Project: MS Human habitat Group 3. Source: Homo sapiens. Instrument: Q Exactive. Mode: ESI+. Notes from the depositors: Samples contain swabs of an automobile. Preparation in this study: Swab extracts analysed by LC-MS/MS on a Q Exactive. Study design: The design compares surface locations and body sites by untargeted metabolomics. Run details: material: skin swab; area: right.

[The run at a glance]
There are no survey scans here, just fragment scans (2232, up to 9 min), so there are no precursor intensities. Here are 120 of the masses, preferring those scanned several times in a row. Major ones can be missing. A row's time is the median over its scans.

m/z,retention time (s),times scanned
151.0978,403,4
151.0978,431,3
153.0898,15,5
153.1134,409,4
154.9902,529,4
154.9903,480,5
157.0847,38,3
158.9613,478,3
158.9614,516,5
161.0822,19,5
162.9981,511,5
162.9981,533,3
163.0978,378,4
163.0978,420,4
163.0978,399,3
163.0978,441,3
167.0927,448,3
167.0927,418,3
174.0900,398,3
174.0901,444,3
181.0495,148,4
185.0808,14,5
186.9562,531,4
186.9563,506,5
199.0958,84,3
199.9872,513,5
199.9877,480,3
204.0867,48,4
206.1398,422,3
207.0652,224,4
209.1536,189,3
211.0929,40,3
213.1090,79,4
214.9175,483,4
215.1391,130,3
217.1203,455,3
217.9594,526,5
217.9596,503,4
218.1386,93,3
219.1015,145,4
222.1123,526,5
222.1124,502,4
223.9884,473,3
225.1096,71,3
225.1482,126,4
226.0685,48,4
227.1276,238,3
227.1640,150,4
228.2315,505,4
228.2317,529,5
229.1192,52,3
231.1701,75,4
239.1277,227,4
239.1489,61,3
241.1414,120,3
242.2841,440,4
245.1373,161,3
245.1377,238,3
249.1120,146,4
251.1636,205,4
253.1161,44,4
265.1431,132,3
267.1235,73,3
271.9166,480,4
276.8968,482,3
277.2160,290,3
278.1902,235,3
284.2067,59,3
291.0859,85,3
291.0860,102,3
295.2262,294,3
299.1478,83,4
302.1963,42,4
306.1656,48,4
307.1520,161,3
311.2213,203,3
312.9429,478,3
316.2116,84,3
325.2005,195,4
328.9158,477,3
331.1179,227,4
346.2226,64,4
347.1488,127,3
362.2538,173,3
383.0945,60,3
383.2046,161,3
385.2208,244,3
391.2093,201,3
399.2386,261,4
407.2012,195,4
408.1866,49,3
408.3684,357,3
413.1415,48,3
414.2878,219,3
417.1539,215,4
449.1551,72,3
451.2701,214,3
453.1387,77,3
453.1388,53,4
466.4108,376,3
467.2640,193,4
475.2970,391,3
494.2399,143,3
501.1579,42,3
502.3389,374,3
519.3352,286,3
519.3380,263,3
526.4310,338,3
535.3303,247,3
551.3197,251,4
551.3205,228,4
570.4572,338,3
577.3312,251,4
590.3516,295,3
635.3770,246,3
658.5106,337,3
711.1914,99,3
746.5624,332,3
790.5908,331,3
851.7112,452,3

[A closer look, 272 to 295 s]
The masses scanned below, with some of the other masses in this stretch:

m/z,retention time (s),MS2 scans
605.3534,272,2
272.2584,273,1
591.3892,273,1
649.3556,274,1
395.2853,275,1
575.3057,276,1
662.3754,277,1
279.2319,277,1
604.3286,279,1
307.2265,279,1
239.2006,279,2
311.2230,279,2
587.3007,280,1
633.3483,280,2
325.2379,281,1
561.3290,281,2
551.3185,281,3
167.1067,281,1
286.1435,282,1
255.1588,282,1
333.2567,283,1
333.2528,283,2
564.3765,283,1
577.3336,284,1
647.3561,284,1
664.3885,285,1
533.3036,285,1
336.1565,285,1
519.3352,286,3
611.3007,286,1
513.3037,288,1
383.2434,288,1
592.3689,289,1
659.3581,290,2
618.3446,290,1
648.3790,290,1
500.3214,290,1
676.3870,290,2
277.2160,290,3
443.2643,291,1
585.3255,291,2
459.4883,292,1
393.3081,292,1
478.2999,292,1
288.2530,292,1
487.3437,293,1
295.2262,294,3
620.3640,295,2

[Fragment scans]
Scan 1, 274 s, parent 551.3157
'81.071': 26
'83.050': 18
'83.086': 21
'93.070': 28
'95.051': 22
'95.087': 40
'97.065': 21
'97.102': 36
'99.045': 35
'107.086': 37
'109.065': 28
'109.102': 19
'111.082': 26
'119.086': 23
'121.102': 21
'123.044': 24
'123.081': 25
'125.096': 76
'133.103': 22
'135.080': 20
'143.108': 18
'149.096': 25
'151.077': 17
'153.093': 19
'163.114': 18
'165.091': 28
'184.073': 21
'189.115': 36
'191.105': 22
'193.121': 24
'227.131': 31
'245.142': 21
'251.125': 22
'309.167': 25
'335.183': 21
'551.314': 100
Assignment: Low-mass fragments fit 149.096 C10H13O+, 119.086 C9H11+, 109.102 C8H13+, 109.065 C7H9O+, 107.086 C8H11+, 97.102 C7H13+, 97.065 C6H9O+, 93.070 C7H9+, 83.086 C6H11+, 81.071 C6H9+. Formula: undetermined. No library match.

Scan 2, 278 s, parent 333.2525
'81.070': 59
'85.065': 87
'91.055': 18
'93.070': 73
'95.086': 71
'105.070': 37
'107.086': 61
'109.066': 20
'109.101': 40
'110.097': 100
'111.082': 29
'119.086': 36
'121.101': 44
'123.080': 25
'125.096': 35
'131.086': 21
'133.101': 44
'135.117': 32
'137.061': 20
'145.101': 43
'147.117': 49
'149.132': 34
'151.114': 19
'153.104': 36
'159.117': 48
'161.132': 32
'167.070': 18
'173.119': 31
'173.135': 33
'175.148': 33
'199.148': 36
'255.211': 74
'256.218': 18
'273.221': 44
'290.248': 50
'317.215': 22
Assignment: Precursor loses HNCO to 290.248. Low-mass fragments fit 161.132 C12H17+, 159.117 C12H15+, 149.132 C11H17+, 147.117 C11H15+, 145.101 C11H13+, 135.117 C10H15+, 133.101 C10H13+, 131.086 C10H11+, 119.086 C9H11+, 110.097 C7H12N+, 109.101 C8H13+, 107.086 C8H11+, 105.070 C8H9+, 95.086 C7H11+, 93.070 C7H9+, 91.055 C7H7+, 85.065 C5H9O+, 81.070 C6H9+. Commonly read as 91.055 (benzyl or tropylium), though other structures fit. Candidate ion formulas, none certain: C20H33N2O2+, score 0.38. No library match.

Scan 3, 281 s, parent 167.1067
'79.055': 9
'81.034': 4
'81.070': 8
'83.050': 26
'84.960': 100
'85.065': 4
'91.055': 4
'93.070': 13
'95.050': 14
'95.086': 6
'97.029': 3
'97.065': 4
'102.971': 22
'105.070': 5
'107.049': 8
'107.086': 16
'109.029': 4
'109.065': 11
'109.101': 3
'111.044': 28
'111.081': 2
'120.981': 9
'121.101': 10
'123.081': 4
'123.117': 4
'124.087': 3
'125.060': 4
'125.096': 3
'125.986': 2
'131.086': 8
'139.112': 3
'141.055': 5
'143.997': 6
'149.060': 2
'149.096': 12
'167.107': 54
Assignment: Ion C10H15O2+, likely [M+H]+ of C10H14O2; structure open. Estimated probability 0.81.
Peak formulas, by exact mass:
79.055: C6H7+ (loss of C4H8O2)
81.034: C5H5O+ (loss of C5H10O)
81.070: C6H9+ (loss of C4H6O2)
83.050: C5H7O+ (loss of C5H8O)
85.065: C5H9O+ (loss of C5H6O)
91.055: C7H7+ (loss of C3H8O2)
93.070: C7H9+ (loss of C3H6O2)
95.050: C6H7O+ (loss of C4H8O)
95.086: C7H11+ (loss of C3H4O2)
105.070: C8H9+ (loss of C2H6O2)
107.049: C7H7O+ (loss of C3H8O)
107.086: C8H11+ (loss of C2H4O2)
109.029: C6H5O2+ (loss of C4H10)
109.065: C7H9O+ (loss of C3H6O)
111.044: C6H7O2+ (loss of C4H8)
125.060: C7H9O2+ (loss of C3H6)
131.086: C10H11+ (loss of 2 H2O)
149.096: C10H13O+ (loss of H2O)
167.107: C10H15O2+ precursor

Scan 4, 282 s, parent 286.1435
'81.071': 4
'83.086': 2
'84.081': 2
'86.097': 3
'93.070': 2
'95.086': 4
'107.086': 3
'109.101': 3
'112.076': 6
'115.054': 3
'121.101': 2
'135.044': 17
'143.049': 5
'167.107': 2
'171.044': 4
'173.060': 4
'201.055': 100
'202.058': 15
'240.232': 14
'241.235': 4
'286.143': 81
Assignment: Tentative: Piperine (C17H19NO3, [M+H]+), O=C(C=CC=Cc1ccc2c(c1)OCO2)N1CCCCC1, or a close isomer.
Peak formulas, by exact mass:
84.081: C5H10N+
86.097: C5H12N+
112.076: C6H10NO+
115.054: C9H7+
135.044: C8H7O2+
143.049: C10H7O+
171.044: C11H7O2+
173.060: C11H9O2+
201.055: C12H9O3+ (loss of C5H11N)
286.143: C17H20NO3+ precursor

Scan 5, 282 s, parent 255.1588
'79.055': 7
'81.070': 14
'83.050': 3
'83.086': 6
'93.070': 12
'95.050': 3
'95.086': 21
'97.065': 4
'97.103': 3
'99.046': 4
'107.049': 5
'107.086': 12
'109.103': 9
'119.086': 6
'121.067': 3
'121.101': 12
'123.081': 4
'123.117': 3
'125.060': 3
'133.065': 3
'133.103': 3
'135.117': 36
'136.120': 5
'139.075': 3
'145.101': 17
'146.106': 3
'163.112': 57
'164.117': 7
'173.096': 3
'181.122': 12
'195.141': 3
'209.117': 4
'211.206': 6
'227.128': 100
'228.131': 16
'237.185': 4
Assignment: Ion C14H23O4+, likely [M+H]+ of C14H22O4; structure open. Estimated probability 1.00.
Peak formulas, by exact mass:
79.055: C6H7+
81.070: C6H9+
83.086: C6H11+
93.070: C7H9+
95.086: C7H11+
107.049: C7H7O+
107.086: C8H11+
119.086: C9H11+
135.117: C10H15+
145.101: C11H13+
163.112: C11H15O+ (loss of C3H8O3)
181.122: C11H17O2+ (loss of C3H6O2)
209.117: C12H17O3+ (loss of C2H6O)
227.128: C12H19O4+ (loss of C2H4)

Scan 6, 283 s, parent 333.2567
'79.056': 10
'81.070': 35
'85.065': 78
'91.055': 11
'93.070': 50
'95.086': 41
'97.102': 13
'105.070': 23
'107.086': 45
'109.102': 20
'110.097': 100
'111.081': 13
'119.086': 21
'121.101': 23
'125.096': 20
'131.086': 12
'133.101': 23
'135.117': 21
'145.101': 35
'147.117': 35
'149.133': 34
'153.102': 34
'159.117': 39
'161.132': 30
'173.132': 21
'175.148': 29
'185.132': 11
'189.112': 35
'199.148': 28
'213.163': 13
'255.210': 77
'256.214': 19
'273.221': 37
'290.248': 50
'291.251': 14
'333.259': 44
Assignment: Precursor loses C6H6 to 255.210. Low-mass fragments fit 173.132 C13H17+, 161.132 C12H17+, 159.117 C12H15+, 149.133 C11H17+, 147.117 C11H15+, 145.101 C11H13+, 135.117 C10H15+, 133.101 C10H13+, 131.086 C10H11+, 119.086 C9H11+, 111.081 C7H11O+, 110.097 C7H12N+, 109.102 C8H13+, 107.086 C8H11+, 105.070 C8H9+, 97.102 C7H13+, 95.086 C7H11+, 93.070 C7H9+, 91.055 C7H7+, 85.065 C5H9O+, 81.070 C6H9+. Formula: undetermined. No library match.

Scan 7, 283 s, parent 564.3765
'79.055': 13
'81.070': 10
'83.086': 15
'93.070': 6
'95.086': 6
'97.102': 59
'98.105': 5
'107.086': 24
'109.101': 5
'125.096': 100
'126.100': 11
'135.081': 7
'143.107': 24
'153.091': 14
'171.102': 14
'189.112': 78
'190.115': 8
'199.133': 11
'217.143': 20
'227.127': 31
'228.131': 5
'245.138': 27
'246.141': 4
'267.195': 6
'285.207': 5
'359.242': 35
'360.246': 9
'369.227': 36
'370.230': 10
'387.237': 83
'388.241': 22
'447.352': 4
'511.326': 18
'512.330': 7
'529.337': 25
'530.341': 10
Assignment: Ion C28H54NO10+, likely [M+NH4]+ of C28H50O10; structure open. Estimated probability 0.96.
Peak formulas, by exact mass:
79.055: C6H7+
81.070: C6H9+
83.086: C6H11+
93.070: C7H9+
95.086: C7H11+
97.102: C7H13+
107.086: C8H11+
109.101: C8H13+
143.107: C8H15O2+
153.091: C9H13O2+
171.102: C9H15O3+
189.112: C9H17O4+
199.133: C11H19O3+
217.143: C11H21O4+
227.127: C12H19O4+
245.138: C12H21O5+
267.195: C16H27O3+
285.207: C16H29O4+
359.242: C19H35O6+
387.237: C20H35O7+
511.326: C28H47O8+ (loss of 2 H2O + NH3)
529.337: C28H49O9+ (loss of H2O + NH3)

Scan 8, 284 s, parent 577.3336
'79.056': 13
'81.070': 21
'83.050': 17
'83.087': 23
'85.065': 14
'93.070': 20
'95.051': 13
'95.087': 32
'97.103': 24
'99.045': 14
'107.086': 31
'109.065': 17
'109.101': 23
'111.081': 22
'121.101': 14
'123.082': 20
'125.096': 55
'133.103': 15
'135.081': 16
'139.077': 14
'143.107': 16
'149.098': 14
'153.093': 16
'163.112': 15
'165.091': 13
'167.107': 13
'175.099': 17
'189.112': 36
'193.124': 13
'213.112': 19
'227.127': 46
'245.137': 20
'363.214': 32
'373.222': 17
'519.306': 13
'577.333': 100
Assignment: Low-mass fragments fit 163.112 C11H15O+, 143.107 C8H15O2+, 111.081 C7H11O+, 109.101 C8H13+, 109.065 C7H9O+, 107.086 C8H11+, 99.045 C5H7O2+, 93.070 C7H9+, 85.065 C5H9O+, 83.050 C5H7O+, 81.070 C6H9+. Formula: undetermined. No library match.

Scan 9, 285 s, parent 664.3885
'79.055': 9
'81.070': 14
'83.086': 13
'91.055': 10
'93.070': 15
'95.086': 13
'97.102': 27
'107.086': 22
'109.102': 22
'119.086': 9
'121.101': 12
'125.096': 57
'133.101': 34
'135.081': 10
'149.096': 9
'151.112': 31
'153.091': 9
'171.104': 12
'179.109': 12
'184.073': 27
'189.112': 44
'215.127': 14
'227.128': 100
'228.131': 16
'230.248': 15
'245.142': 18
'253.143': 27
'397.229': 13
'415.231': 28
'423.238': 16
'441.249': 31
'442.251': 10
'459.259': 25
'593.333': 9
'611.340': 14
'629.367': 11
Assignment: Ion C32H58NO13+, likely [M+NH4]+ of C32H54O13; structure open. Estimated probability 0.98.
Peak formulas, by exact mass:
79.055: C6H7+
81.070: C6H9+
83.086: C6H11+
91.055: C7H7+
93.070: C7H9+
95.086: C7H11+
97.102: C7H13+
107.086: C8H11+
109.102: C8H13+
119.086: C9H11+
133.101: C10H13+
149.096: C10H13O+
151.112: C10H15O+
153.091: C9H13O2+
171.104: C12H13N+•
189.112: C9H17O4+
215.127: C11H19O4+
227.128: C12H19O4+
230.248: C14H32NO+
245.142: C15H19NO2+•
253.143: C14H21O4+
415.231: C21H35O8+
441.249: C23H37O8+
459.259: C23H39O9+
593.333: C32H49O10+

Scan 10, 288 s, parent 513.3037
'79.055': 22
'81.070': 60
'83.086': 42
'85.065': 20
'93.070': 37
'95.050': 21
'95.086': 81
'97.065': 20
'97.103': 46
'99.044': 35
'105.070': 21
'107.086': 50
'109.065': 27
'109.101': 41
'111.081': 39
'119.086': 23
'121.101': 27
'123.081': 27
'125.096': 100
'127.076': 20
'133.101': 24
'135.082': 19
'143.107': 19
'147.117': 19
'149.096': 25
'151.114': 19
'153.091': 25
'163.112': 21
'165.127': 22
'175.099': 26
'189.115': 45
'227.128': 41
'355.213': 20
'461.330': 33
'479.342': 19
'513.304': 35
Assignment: Low-mass fragments fit 165.127 C11H17O+, 163.112 C11H15O+, 149.096 C10H13O+, 147.117 C11H15+, 143.107 C8H15O2+, 133.101 C10H13+, 127.076 C7H11O2+, 119.086 C9H11+, 111.081 C7H11O+, 109.101 C8H13+, 109.065 C7H9O+, 107.086 C8H11+, 105.070 C8H9+, 99.044 C5H7O2+, 97.065 C6H9O+, 95.086 C7H11+, 95.050 C6H7O+, 93.070 C7H9+, 85.065 C5H9O+, 83.086 C6H11+, 81.070 C6H9+, 79.055 C6H7+. Formula: undetermined. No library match.

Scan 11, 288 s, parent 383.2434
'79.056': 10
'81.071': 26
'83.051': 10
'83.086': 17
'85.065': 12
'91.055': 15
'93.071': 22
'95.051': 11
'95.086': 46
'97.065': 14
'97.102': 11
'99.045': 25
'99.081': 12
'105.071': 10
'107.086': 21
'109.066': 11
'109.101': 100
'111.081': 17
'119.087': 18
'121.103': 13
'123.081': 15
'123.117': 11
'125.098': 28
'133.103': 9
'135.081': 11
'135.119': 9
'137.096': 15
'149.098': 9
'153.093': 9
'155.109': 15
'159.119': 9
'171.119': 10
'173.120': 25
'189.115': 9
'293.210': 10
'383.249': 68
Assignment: Low-mass fragments fit 137.096 C9H13O+, 123.117 C9H15+, 111.081 C7H11O+, 109.101 C8H13+, 107.086 C8H11+, 99.081 C6H11O+, 99.045 C5H7O2+, 97.102 C7H13+, 97.065 C6H9O+, 95.086 C7H11+, 91.055 C7H7+, 85.065 C5H9O+, 83.086 C6H11+, 81.071 C6H9+. Candidate ion formulas, none certain: C21H35O6+, score 0.31; C22H31N4O2+, score 0.13. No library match.

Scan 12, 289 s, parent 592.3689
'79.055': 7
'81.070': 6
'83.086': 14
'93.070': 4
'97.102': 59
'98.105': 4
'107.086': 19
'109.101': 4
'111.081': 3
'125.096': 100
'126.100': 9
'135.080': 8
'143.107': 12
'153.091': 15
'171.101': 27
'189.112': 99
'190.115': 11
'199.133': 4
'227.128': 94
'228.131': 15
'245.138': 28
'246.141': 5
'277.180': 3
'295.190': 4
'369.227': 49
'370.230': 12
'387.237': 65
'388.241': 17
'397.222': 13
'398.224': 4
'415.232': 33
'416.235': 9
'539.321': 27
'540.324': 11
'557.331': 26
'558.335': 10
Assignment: Ion C29H54NO11+, likely [M+NH4]+ of C29H50O11; structure open. Estimated probability 1.00.
Peak formulas, by exact mass:
79.055: C6H7+
81.070: C6H9+
83.086: C6H11+
93.070: C7H9+
97.102: C7H13+
107.086: C8H11+
143.107: C8H15O2+
153.091: C9H13O2+
171.101: C9H15O3+
189.112: C9H17O4+
227.128: C12H19O4+
245.138: C12H21O5+
369.227: C20H33O6+
387.237: C20H35O7+
415.232: C21H35O8+
539.321: C29H47O9+ (loss of 2 H2O + NH3)
557.331: C29H49O10+ (loss of H2O + NH3)

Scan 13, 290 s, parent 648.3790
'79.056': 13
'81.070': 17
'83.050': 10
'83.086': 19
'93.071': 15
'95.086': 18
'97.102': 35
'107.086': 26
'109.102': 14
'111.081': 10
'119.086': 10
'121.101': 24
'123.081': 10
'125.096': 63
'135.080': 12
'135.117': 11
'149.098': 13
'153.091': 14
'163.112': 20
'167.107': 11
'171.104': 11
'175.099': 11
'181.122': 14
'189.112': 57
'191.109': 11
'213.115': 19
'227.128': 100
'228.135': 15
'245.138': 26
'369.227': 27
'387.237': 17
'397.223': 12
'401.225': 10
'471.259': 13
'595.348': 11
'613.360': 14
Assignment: Low-mass fragments fit 163.112 C11H15O+, 135.117 C10H15+, 119.086 C9H11+, 111.081 C7H11O+, 109.102 C8H13+, 107.086 C8H11+, 97.102 C7H13+, 95.086 C7H11+, 83.086 C6H11+, 83.050 C5H7O+, 81.070 C6H9+. Formula: undetermined. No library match.

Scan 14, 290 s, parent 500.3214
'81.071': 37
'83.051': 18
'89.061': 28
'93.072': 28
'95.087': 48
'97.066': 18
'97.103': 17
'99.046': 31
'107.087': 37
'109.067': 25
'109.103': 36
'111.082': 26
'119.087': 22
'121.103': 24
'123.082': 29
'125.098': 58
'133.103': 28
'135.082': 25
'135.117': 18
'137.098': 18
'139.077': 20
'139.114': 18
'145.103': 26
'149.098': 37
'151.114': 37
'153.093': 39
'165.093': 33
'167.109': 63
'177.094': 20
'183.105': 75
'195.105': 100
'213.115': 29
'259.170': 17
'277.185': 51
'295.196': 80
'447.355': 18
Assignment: Composition C26H46NO8+; not identified further. This scan alone may not settle the call. Much of the strong signal is not assigned to this ion.

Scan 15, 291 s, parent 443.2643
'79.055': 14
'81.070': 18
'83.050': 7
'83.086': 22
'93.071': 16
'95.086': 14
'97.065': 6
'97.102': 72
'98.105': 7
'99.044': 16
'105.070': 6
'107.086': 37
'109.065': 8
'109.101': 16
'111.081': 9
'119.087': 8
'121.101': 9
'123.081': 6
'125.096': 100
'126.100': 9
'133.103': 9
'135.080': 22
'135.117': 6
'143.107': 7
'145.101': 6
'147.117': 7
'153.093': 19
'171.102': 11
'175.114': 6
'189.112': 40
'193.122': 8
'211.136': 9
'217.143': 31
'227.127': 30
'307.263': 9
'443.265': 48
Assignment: Composition C23H39O8+; not identified further. Estimated probability 0.94.
Peak formulas, by exact mass:
79.055: C6H7+
81.070: C6H9+
83.050: C5H7O+
83.086: C6H11+
95.086: C7H11+
97.065: C6H9O+
97.102: C7H13+
99.044: C5H7O2+
105.070: C8H9+
107.086: C8H11+
109.065: C7H9O+
109.101: C8H13+
111.081: C7H11O+
135.117: C10H15+
143.107: C8H15O2+
145.101: C11H13+
147.117: C11H15+
171.102: C9H15O3+
189.112: C9H17O4+
193.122: C12H17O2+
217.143: C11H21O4+
227.127: C12H19O4+
307.263: C20H35O2+
443.265: C23H39O8+ precursor

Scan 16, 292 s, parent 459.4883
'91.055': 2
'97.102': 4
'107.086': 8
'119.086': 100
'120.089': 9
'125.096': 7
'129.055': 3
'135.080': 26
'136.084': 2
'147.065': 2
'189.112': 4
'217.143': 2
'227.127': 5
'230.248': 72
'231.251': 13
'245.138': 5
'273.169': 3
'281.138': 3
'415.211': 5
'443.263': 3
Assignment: Best ion formula, uncertain: C28H63N2O2+.

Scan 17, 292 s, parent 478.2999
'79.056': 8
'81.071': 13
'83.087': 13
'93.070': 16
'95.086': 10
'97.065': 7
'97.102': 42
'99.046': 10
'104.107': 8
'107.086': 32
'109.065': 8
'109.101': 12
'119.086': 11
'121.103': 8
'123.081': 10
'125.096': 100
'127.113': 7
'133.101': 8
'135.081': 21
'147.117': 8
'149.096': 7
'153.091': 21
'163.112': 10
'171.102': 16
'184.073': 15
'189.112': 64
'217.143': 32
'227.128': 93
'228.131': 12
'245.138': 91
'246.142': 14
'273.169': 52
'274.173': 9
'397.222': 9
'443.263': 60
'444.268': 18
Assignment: Ion C23H44NO9+, likely [M+NH4]+ of C23H40O9; structure open. Estimated probability 0.96. Likely class: Glycerolipids.
Peak formulas, by exact mass:
81.071: C6H9+
93.070: C7H9+
95.086: C7H11+
97.065: C6H9O+
97.102: C7H13+
107.086: C8H11+
109.065: C7H9O+
109.101: C8H13+
119.086: C9H11+
133.101: C10H13+
147.117: C11H15+
149.096: C10H13O+
153.091: C9H13O2+
163.112: C11H15O+
171.102: C9H15O3+
189.112: C9H17O4+
217.143: C11H21O4+
227.128: C12H19O4+
245.138: C12H21O5+
273.169: C14H25O5+
397.222: C21H33O7+
443.263: C23H39O8+ (loss of H2O + NH3)
Structure candidates for C23H40O9 [M+NH4]+, most likely first:
CCOC(=O)CCCCCCCC(=O)OCC(O)COC(=O)CCCCCCCC(=O)O (in silico) (0.08)
CCOC(=O)CCCCCCCC(=O)OCC(CO)OC(=O)CCCCCCCC(=O)O (in silico) (0.06)
CCOC(=O)CCCCCCCC(=O)OC(CO)COC(=O)CCCCCCCC(=O)O (in silico) (0.03)
not listed (0.83)

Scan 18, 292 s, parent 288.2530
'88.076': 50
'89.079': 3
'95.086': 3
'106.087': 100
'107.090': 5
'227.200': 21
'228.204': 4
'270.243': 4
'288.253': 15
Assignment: Lauryl diethanolamide, C16H33NO3, [M+H]+, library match (level 2). SMILES CCCCCCCCCCCC(=O)N(CCO)CCO Chain, branch and double-bond positions are not determined.
Peak formulas, by exact mass:
88.076: C4H10NO+
95.086: C7H11+
106.087: C4H12NO2+
227.200: C14H27O2+ (loss of C2H7NO)
270.243: C16H32NO2+ (loss of H2O)
288.253: C16H34NO3+ precursor

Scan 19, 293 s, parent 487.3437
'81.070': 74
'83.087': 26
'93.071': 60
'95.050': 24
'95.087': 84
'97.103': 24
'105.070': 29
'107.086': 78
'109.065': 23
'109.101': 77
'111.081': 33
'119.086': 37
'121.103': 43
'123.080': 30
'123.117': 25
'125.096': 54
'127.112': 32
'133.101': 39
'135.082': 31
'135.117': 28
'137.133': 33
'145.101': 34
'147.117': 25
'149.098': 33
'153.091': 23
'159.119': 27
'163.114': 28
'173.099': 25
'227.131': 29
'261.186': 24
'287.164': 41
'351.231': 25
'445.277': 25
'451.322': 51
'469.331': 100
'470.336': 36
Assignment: Low-mass fragments fit 147.117 C11H15+, 145.101 C11H13+, 137.133 C10H17+, 135.117 C10H15+, 133.101 C10H13+, 127.112 C8H15O+, 123.117 C9H15+, 119.086 C9H11+, 111.081 C7H11O+, 109.101 C8H13+, 109.065 C7H9O+, 107.086 C8H11+, 105.070 C8H9+, 95.050 C6H7O+, 81.070 C6H9+. Formula: undetermined. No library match.

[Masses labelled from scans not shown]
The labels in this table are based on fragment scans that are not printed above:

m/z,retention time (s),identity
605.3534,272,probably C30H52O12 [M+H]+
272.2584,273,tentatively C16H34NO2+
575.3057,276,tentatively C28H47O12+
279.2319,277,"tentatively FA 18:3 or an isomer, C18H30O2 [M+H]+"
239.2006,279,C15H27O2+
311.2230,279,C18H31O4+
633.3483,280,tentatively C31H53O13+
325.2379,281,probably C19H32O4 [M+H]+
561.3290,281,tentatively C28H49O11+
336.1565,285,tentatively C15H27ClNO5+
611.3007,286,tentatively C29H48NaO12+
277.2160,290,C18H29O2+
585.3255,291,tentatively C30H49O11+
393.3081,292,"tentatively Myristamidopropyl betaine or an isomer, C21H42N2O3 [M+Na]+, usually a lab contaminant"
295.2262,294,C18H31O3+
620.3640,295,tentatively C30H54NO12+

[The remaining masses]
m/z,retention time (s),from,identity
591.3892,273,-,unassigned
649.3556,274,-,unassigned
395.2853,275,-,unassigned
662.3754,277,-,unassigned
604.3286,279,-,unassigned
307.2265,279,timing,probably [M+H-H2O]+ of the molecule that gives 325.2379 (C19H32O4)
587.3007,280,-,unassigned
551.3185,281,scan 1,unassigned
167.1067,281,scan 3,probably C10H14O2 [M+H]+
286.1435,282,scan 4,"tentatively Piperine or an isomer, C17H19NO3 [M+H]+"
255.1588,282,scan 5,probably C14H22O4 [M+H]+
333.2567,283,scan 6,unassigned
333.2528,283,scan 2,unassigned
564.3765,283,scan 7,probably C28H50O10 [M+NH4]+
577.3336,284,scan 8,unassigned
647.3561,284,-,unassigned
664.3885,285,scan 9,probably C32H54O13 [M+NH4]+
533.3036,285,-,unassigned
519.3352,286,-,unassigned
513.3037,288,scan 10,unassigned
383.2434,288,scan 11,unassigned
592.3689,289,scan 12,probably C29H50O11 [M+NH4]+
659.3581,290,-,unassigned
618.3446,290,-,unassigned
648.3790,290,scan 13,unassigned
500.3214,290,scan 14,probably C26H46NO8+ (the spectrum may be mixed)
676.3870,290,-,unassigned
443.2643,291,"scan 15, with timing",probably [M+H-H2O]+ of the molecule that gives 478.2999 (C23H40O9)
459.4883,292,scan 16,tentatively C28H63N2O2+
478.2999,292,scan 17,probably C23H40O9 [M+NH4]+
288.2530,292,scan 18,"putatively Lauryl diethanolamide or an isomer, C16H33NO3 [M+H]+, usually a lab contaminant"
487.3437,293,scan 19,unassigned

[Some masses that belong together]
- At 281 s, 2 masses probably come from one molecule, C19H32O4: 325.2379 [M+H]+ and 307.2265 [M+H-H2O]+.
- At 292 s, 2 masses probably come from one molecule, C23H40O9: 478.2999 [M+NH4]+ and 443.2643 [M+H-H2O]+.